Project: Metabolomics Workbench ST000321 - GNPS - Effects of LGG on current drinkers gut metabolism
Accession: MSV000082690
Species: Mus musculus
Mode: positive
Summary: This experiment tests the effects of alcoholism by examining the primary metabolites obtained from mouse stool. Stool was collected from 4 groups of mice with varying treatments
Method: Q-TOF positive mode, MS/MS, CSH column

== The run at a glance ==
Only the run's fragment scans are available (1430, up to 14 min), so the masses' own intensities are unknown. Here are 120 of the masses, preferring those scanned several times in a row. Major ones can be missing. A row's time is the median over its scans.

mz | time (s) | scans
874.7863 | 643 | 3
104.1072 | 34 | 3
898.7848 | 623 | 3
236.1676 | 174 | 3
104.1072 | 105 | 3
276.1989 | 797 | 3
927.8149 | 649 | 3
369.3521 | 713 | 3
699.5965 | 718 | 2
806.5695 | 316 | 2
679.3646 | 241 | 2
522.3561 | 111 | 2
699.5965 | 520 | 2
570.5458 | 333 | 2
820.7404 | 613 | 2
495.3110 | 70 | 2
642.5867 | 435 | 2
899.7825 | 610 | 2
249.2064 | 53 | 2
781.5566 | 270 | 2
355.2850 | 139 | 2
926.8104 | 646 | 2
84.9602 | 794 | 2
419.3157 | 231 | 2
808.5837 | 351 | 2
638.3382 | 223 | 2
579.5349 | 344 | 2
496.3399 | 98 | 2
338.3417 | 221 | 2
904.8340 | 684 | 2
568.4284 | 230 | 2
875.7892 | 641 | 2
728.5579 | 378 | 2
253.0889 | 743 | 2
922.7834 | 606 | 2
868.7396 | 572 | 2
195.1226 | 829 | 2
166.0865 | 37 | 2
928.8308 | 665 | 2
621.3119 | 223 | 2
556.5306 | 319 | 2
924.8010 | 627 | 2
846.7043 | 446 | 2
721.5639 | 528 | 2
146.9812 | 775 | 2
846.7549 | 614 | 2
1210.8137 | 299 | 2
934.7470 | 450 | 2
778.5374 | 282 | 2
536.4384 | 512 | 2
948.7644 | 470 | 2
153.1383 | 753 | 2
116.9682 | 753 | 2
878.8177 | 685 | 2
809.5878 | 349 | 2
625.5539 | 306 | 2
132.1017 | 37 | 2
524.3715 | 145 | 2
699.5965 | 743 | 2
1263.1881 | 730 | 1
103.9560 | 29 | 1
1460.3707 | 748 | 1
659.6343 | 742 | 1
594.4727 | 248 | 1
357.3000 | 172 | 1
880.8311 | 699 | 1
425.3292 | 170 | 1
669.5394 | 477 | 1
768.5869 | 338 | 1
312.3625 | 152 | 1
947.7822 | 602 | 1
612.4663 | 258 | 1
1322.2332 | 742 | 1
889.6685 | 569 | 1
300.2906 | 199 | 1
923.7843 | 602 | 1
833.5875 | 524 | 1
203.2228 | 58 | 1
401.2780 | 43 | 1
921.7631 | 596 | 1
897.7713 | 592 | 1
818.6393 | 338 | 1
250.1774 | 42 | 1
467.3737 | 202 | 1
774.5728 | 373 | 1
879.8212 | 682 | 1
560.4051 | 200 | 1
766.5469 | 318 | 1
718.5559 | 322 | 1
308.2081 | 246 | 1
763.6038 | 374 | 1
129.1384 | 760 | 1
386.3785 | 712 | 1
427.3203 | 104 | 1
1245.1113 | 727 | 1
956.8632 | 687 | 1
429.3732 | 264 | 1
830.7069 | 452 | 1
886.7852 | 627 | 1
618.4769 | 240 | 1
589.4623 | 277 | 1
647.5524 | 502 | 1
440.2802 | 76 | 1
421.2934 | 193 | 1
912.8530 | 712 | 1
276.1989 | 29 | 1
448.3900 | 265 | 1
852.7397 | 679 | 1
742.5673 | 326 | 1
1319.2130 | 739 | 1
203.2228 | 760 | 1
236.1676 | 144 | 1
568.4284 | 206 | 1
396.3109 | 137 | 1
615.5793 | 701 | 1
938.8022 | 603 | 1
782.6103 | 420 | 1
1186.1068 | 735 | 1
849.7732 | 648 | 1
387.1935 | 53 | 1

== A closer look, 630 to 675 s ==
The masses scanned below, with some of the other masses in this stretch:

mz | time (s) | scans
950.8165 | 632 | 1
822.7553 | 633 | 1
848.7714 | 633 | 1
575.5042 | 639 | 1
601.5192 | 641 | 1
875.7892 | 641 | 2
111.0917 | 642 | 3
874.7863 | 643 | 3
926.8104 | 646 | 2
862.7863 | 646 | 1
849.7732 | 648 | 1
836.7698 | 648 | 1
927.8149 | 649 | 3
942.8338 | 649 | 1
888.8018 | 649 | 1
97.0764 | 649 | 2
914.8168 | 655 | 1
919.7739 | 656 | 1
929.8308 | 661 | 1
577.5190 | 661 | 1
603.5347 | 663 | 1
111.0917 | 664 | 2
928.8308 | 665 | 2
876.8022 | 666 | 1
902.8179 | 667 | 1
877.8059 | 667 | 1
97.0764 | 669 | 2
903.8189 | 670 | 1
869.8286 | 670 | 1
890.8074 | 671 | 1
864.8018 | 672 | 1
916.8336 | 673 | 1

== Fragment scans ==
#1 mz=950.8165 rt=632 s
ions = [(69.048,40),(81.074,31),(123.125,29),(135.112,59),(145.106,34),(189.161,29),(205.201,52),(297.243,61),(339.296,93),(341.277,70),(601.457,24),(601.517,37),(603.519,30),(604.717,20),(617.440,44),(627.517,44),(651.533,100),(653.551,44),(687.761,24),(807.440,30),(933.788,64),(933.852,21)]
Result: Composition C61H108NO6+; not identified further. Some main peaks are unassigned, so the spectrum may be mixed.

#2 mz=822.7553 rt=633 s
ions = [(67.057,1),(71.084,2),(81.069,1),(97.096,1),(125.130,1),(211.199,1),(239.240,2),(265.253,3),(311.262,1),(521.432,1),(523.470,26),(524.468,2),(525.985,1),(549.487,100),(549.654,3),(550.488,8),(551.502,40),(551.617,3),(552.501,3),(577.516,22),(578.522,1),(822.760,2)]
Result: Lipid: TG 48:1 (C51H96O6, [M+NH4]+).
Peak assignments:
- 523.470: C33H63O4+
- 549.487: C35H65O4+
- 551.502: C35H67O4+
- 577.516: C37H69O4+
- 822.760: C51H100NO6+ (precursor)

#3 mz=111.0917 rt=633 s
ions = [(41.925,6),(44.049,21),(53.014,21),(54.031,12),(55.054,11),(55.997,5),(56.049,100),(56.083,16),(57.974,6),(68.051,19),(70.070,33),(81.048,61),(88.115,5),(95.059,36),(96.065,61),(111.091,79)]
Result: Composition C6H11N2+; not identified further.

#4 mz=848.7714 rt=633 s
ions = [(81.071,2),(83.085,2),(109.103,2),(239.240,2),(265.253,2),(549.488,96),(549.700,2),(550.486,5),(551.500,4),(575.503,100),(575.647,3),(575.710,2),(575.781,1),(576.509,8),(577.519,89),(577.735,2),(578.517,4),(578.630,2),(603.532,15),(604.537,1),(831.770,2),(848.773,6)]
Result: [M+NH4]+ of TG 50:2, C53H98O6 (rule-based lipid annotation). Sum composition; the individual chains are not resolved.
Peak assignments:
- 551.500: C35H67O4+
- 577.519: C37H69O4+
- 603.532: C39H71O4+
- 848.773: C53H102NO6+ (precursor)

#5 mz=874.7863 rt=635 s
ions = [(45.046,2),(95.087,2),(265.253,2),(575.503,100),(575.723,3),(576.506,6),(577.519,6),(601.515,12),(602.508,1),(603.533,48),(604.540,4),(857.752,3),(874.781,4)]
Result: Lipid: TG 52:3 (C55H100O6, [M+NH4]+). Only the total of carbons and double bonds is known.
Peak assignments:
- 601.515: C39H69O4+
- 603.533: C39H71O4+
- 874.781: C55H104NO6+ (precursor)

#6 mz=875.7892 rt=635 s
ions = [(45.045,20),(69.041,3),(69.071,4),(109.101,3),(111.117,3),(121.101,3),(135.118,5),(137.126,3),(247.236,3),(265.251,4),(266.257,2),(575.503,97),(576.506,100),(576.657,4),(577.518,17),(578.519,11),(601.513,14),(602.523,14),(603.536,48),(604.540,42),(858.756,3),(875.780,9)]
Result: Best ion formula, uncertain: C55H104NO6+.

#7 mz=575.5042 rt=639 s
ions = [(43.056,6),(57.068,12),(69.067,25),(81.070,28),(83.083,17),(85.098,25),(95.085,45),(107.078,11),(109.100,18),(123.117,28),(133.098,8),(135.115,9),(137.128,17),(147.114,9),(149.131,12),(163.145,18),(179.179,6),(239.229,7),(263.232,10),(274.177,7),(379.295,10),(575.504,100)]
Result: Composition C37H67O4+; not identified further.

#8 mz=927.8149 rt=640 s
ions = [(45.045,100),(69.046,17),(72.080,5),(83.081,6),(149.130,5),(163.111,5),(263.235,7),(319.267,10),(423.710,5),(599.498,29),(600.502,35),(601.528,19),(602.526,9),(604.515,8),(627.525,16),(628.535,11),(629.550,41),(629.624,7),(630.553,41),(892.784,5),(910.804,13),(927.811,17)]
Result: Best ion formula, uncertain: C58H107N2O6+. Another ion of the same compound would help confirm this. Confidence 0.57.
Peak assignments:
- 72.080: C4H10N+
- 163.111: C11H15O+
- 263.235: C18H31O+
- 599.498: C34H67N2O6+
- 601.528: C38H69N2O3+
- 910.804: C58H106N2O5+•
- 927.811: C58H107N2O6+ (precursor)

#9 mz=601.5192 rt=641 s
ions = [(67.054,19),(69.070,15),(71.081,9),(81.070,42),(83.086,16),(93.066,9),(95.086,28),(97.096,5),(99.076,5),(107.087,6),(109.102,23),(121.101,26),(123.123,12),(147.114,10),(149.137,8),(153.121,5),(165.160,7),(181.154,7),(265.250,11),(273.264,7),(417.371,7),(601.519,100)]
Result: Best ion formula, uncertain: C39H69O4+. Confidence 0.65.
Peak assignments:
- 67.054: C5H7+
- 69.070: C5H9+
- 81.070: C6H9+
- 83.086: C6H11+
- 95.086: C7H11+
- 121.101: C9H13+
- 417.371: C28H49O2+ (C11H20O2 lost)
- 601.519: C39H69O4+ (precursor)

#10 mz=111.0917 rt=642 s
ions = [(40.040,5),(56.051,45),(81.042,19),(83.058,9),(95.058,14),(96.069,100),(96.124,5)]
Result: Best ion formula, uncertain: C6H11N2+. The call may need more than this one scan.

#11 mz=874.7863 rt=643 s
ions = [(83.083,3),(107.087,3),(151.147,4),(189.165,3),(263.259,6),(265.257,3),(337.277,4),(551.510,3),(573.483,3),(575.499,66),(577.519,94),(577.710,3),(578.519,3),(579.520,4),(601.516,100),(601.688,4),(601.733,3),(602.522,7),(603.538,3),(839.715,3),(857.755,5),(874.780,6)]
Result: [M+NH4]+ of TG 52:3, C55H100O6 (rule-based lipid annotation). Sum composition; the individual chains are not resolved.
Peak assignments:
- 151.147: C11H19+
- 575.499: C37H67O4+
- 601.516: C39H69O4+
- 857.755: C55H101O6+ (NH3 lost)
- 874.780: C55H104NO6+ (precursor)

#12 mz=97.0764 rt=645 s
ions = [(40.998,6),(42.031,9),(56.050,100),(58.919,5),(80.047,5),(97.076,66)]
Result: Composition C5H9N2+; not identified further. This scan alone may not settle the call. Confidence 0.97.
Peak assignments:
- 56.050: C3H6N+ (C2H3N lost)
- 97.076: C5H9N2+ (precursor)

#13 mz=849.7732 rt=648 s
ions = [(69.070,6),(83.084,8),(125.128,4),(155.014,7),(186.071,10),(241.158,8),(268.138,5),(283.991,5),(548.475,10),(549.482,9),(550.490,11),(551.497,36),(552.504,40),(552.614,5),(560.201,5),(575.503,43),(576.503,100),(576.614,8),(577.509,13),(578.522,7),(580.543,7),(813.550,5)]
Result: Best ion formula, uncertain: C53H102NO6+. The selected precursor is its M+1 isotope peak.

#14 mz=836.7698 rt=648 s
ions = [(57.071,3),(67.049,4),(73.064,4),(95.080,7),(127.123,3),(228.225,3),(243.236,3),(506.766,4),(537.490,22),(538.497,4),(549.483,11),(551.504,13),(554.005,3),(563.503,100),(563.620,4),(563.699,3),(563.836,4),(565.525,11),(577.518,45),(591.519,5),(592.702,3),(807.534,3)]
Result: [M+NH4]+ of TG 49:1, C52H98O6 (rule-based lipid annotation).
Peak assignments:
- 73.064: C4H9O+
- 549.483: C35H65O4+
- 563.503: C36H67O4+
- 577.518: C37H69O4+

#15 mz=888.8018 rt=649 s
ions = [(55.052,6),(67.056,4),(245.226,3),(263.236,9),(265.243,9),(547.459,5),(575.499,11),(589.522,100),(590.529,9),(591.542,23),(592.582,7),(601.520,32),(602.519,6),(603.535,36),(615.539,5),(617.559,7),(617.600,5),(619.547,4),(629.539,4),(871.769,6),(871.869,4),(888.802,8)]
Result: [M+NH4]+ of TG 53:3, C56H102O6 (rule-based lipid annotation). Sum composition; the individual chains are not resolved.
Peak assignments:
- 263.236: C18H31O+
- 575.499: C37H67O4+
- 871.769: C56H103O6+ (NH3 lost)
- 888.802: C56H106NO6+ (precursor)

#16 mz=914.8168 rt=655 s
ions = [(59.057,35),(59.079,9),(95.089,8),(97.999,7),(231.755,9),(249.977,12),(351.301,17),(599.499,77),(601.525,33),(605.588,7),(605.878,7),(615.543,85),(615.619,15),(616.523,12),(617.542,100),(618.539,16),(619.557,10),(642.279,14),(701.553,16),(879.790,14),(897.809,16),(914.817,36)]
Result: Composition C58H108NO6+; not identified further.

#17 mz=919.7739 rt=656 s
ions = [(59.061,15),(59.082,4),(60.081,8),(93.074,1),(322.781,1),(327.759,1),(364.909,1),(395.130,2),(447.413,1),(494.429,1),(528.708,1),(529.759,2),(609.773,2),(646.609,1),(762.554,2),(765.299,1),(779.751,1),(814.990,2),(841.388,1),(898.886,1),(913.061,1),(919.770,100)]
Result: Composition C58H104NaO6+; not identified further. Another ion of the same compound would help confirm this.

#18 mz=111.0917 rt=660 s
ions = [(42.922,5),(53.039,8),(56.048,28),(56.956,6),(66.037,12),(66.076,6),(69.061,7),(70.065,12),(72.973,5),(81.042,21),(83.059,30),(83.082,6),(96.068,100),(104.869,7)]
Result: Composition C6H11N2+; not identified further. Confidence 1.00. Likely class: Azoles.
Peak assignments:
- 70.065: C4H8N+ (C2H3N lost)

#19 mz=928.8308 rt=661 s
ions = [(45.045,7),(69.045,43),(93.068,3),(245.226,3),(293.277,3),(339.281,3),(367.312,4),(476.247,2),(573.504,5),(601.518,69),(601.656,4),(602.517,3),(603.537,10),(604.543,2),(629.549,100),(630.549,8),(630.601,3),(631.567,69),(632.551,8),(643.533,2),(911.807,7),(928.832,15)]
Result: Lipid: TG 56:4 (C59H106O6, [M+NH4]+).
Peak assignments:
- 601.518: C39H69O4+
- 629.549: C41H73O4+
- 928.832: C59H110NO6+ (precursor)

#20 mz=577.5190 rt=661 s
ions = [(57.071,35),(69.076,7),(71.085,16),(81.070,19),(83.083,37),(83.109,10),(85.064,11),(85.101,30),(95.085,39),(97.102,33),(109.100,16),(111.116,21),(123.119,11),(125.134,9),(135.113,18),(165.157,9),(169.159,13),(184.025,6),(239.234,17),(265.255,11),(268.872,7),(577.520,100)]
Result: Small ions: 109.100 C8H13+, 95.085 C7H11+, 85.101 C6H13+, 85.064 C5H9O+, 81.070 C6H9+, 71.085 C5H11+.

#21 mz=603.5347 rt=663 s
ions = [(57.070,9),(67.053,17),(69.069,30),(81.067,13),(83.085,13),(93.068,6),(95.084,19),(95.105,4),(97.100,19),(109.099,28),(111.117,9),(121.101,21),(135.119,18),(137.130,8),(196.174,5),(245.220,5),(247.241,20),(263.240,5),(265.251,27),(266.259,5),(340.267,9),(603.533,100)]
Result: Composition C39H71O4+; not identified further. Confidence 0.92. Likely class: Glycerolipids.
Peak assignments:
- 57.070: C4H9+
- 67.053: C5H7+
- 69.069: C5H9+
- 83.085: C6H11+
- 95.084: C7H11+
- 97.100: C7H13+
- 111.117: C8H15+
- 121.101: C9H13+
- 247.241: C18H31+
- 265.251: C18H33O+
- 603.533: C39H71O4+ (precursor)

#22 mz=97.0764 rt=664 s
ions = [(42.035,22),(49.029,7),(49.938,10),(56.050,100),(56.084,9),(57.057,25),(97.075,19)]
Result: Composition C5H9N2+; not identified further. This scan alone may not settle the call.

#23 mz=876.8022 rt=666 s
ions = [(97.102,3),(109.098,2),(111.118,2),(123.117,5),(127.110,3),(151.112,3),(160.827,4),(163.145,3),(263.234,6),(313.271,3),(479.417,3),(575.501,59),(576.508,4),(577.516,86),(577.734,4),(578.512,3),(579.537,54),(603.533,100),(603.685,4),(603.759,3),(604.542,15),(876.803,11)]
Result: Level 3: TG 52:2 | C55H102O6 | [M+NH4]+. Only the total of carbons and double bonds is known.
Peak assignments:
- 123.117: C9H15+
- 575.501: C37H67O4+
- 577.516: C37H69O4+
- 603.533: C39H71O4+
- 604.542: C39H72O4+•
- 876.803: C55H106NO6+ (precursor)

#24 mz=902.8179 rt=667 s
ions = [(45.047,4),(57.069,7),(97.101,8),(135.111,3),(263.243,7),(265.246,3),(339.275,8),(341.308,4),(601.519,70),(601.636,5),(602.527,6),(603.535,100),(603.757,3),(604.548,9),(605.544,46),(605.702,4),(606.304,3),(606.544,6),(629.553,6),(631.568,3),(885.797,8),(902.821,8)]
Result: [M+NH4]+ of TG 54:3, C57H104O6 (rule-based lipid annotation). Sum composition; the individual chains are not resolved.
Peak assignments:
- 57.069: C4H9+
- 97.101: C7H13+
- 604.548: C35H74NO6+
- 606.544: C38H72NO4+
- 902.821: C57H108NO6+ (precursor)

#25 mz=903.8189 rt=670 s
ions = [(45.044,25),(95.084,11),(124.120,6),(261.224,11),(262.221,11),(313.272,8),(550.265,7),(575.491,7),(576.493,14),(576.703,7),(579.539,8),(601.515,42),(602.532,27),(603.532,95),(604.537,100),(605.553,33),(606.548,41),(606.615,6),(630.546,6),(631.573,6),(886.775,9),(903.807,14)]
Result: Best ion formula, uncertain: C57H108NO6+. The selected precursor is its M+1 isotope peak.

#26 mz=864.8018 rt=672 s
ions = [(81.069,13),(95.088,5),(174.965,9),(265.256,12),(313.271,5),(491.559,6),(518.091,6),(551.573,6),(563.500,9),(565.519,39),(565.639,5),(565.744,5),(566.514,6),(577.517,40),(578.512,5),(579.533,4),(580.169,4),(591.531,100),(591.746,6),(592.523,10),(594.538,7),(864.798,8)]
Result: [M+NH4]+ of TG 51:1, C54H102O6 (rule-based lipid annotation).
Peak assignments:
- 81.069: C6H9+
- 551.573: C37H75O2+
- 563.500: C36H67O4+
- 577.517: C37H69O4+
- 578.512: C36H68NO4+
- 579.533: C37H71O4+
- 591.531: C38H71O4+
- 864.798: C54H106NO6+ (precursor)

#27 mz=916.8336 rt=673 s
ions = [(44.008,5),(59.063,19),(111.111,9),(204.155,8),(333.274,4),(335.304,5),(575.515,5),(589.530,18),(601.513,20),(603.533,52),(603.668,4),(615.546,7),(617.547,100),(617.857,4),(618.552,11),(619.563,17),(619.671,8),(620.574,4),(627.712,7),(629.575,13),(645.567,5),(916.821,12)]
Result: Lipid: TG 55:3 (C58H106O6, [M+NH4]+). Only the total of carbons and double bonds is known.
Peak assignments:
- 603.533: C39H71O4+
- 617.547: C40H73O4+
- 619.563: C40H75O4+
- 619.671: C43H87O+
- 916.821: C58H110NO6+ (precursor)

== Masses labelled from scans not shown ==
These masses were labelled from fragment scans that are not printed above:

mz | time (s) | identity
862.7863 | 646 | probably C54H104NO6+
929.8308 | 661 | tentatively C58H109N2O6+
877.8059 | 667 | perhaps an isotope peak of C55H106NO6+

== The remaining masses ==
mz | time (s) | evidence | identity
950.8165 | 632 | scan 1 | probably C61H108NO6+ (the spectrum may be mixed)
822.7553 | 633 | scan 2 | TG 48:1, C51H96O6 [M+NH4]+
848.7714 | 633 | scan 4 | TG 50:2, C53H98O6 [M+NH4]+
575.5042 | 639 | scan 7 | probably C37H67O4+
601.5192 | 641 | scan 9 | tentatively C39H69O4+
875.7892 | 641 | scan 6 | perhaps an isotope peak of C55H104NO6+
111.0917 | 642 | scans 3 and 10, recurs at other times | probably C6H11N2+ (perhaps background, or a peak's tail)
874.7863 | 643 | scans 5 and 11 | TG 52:3, C55H100O6 [M+NH4]+
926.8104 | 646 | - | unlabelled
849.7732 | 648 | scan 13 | perhaps an isotope peak of C53H102NO6+
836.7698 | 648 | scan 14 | TG 49:1, C52H98O6 [M+NH4]+
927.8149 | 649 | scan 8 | tentatively C58H107N2O6+
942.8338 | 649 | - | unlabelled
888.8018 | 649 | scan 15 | TG 53:3, C56H102O6 [M+NH4]+
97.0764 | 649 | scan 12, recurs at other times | probably C5H9N2+ (perhaps background, or a peak's tail)
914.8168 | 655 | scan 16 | probably C58H108NO6+
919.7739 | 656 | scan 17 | probably C58H104NaO6+
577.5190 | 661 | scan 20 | unlabelled
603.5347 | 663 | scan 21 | C39H71O4+
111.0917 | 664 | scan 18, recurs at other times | C6H11N2+ (perhaps background, or a peak's tail)
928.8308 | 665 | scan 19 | TG 56:4, C59H106O6 [M+NH4]+
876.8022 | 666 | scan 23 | TG 52:2, C55H102O6 [M+NH4]+
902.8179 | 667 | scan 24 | TG 54:3, C57H104O6 [M+NH4]+
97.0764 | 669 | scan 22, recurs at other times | probably C5H9N2+ (perhaps background, or a peak's tail)
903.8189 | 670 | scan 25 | perhaps an isotope peak of C57H108NO6+
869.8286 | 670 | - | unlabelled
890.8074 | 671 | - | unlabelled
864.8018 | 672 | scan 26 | TG 51:1, C54H102O6 [M+NH4]+
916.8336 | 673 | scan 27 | TG 55:3, C58H106O6 [M+NH4]+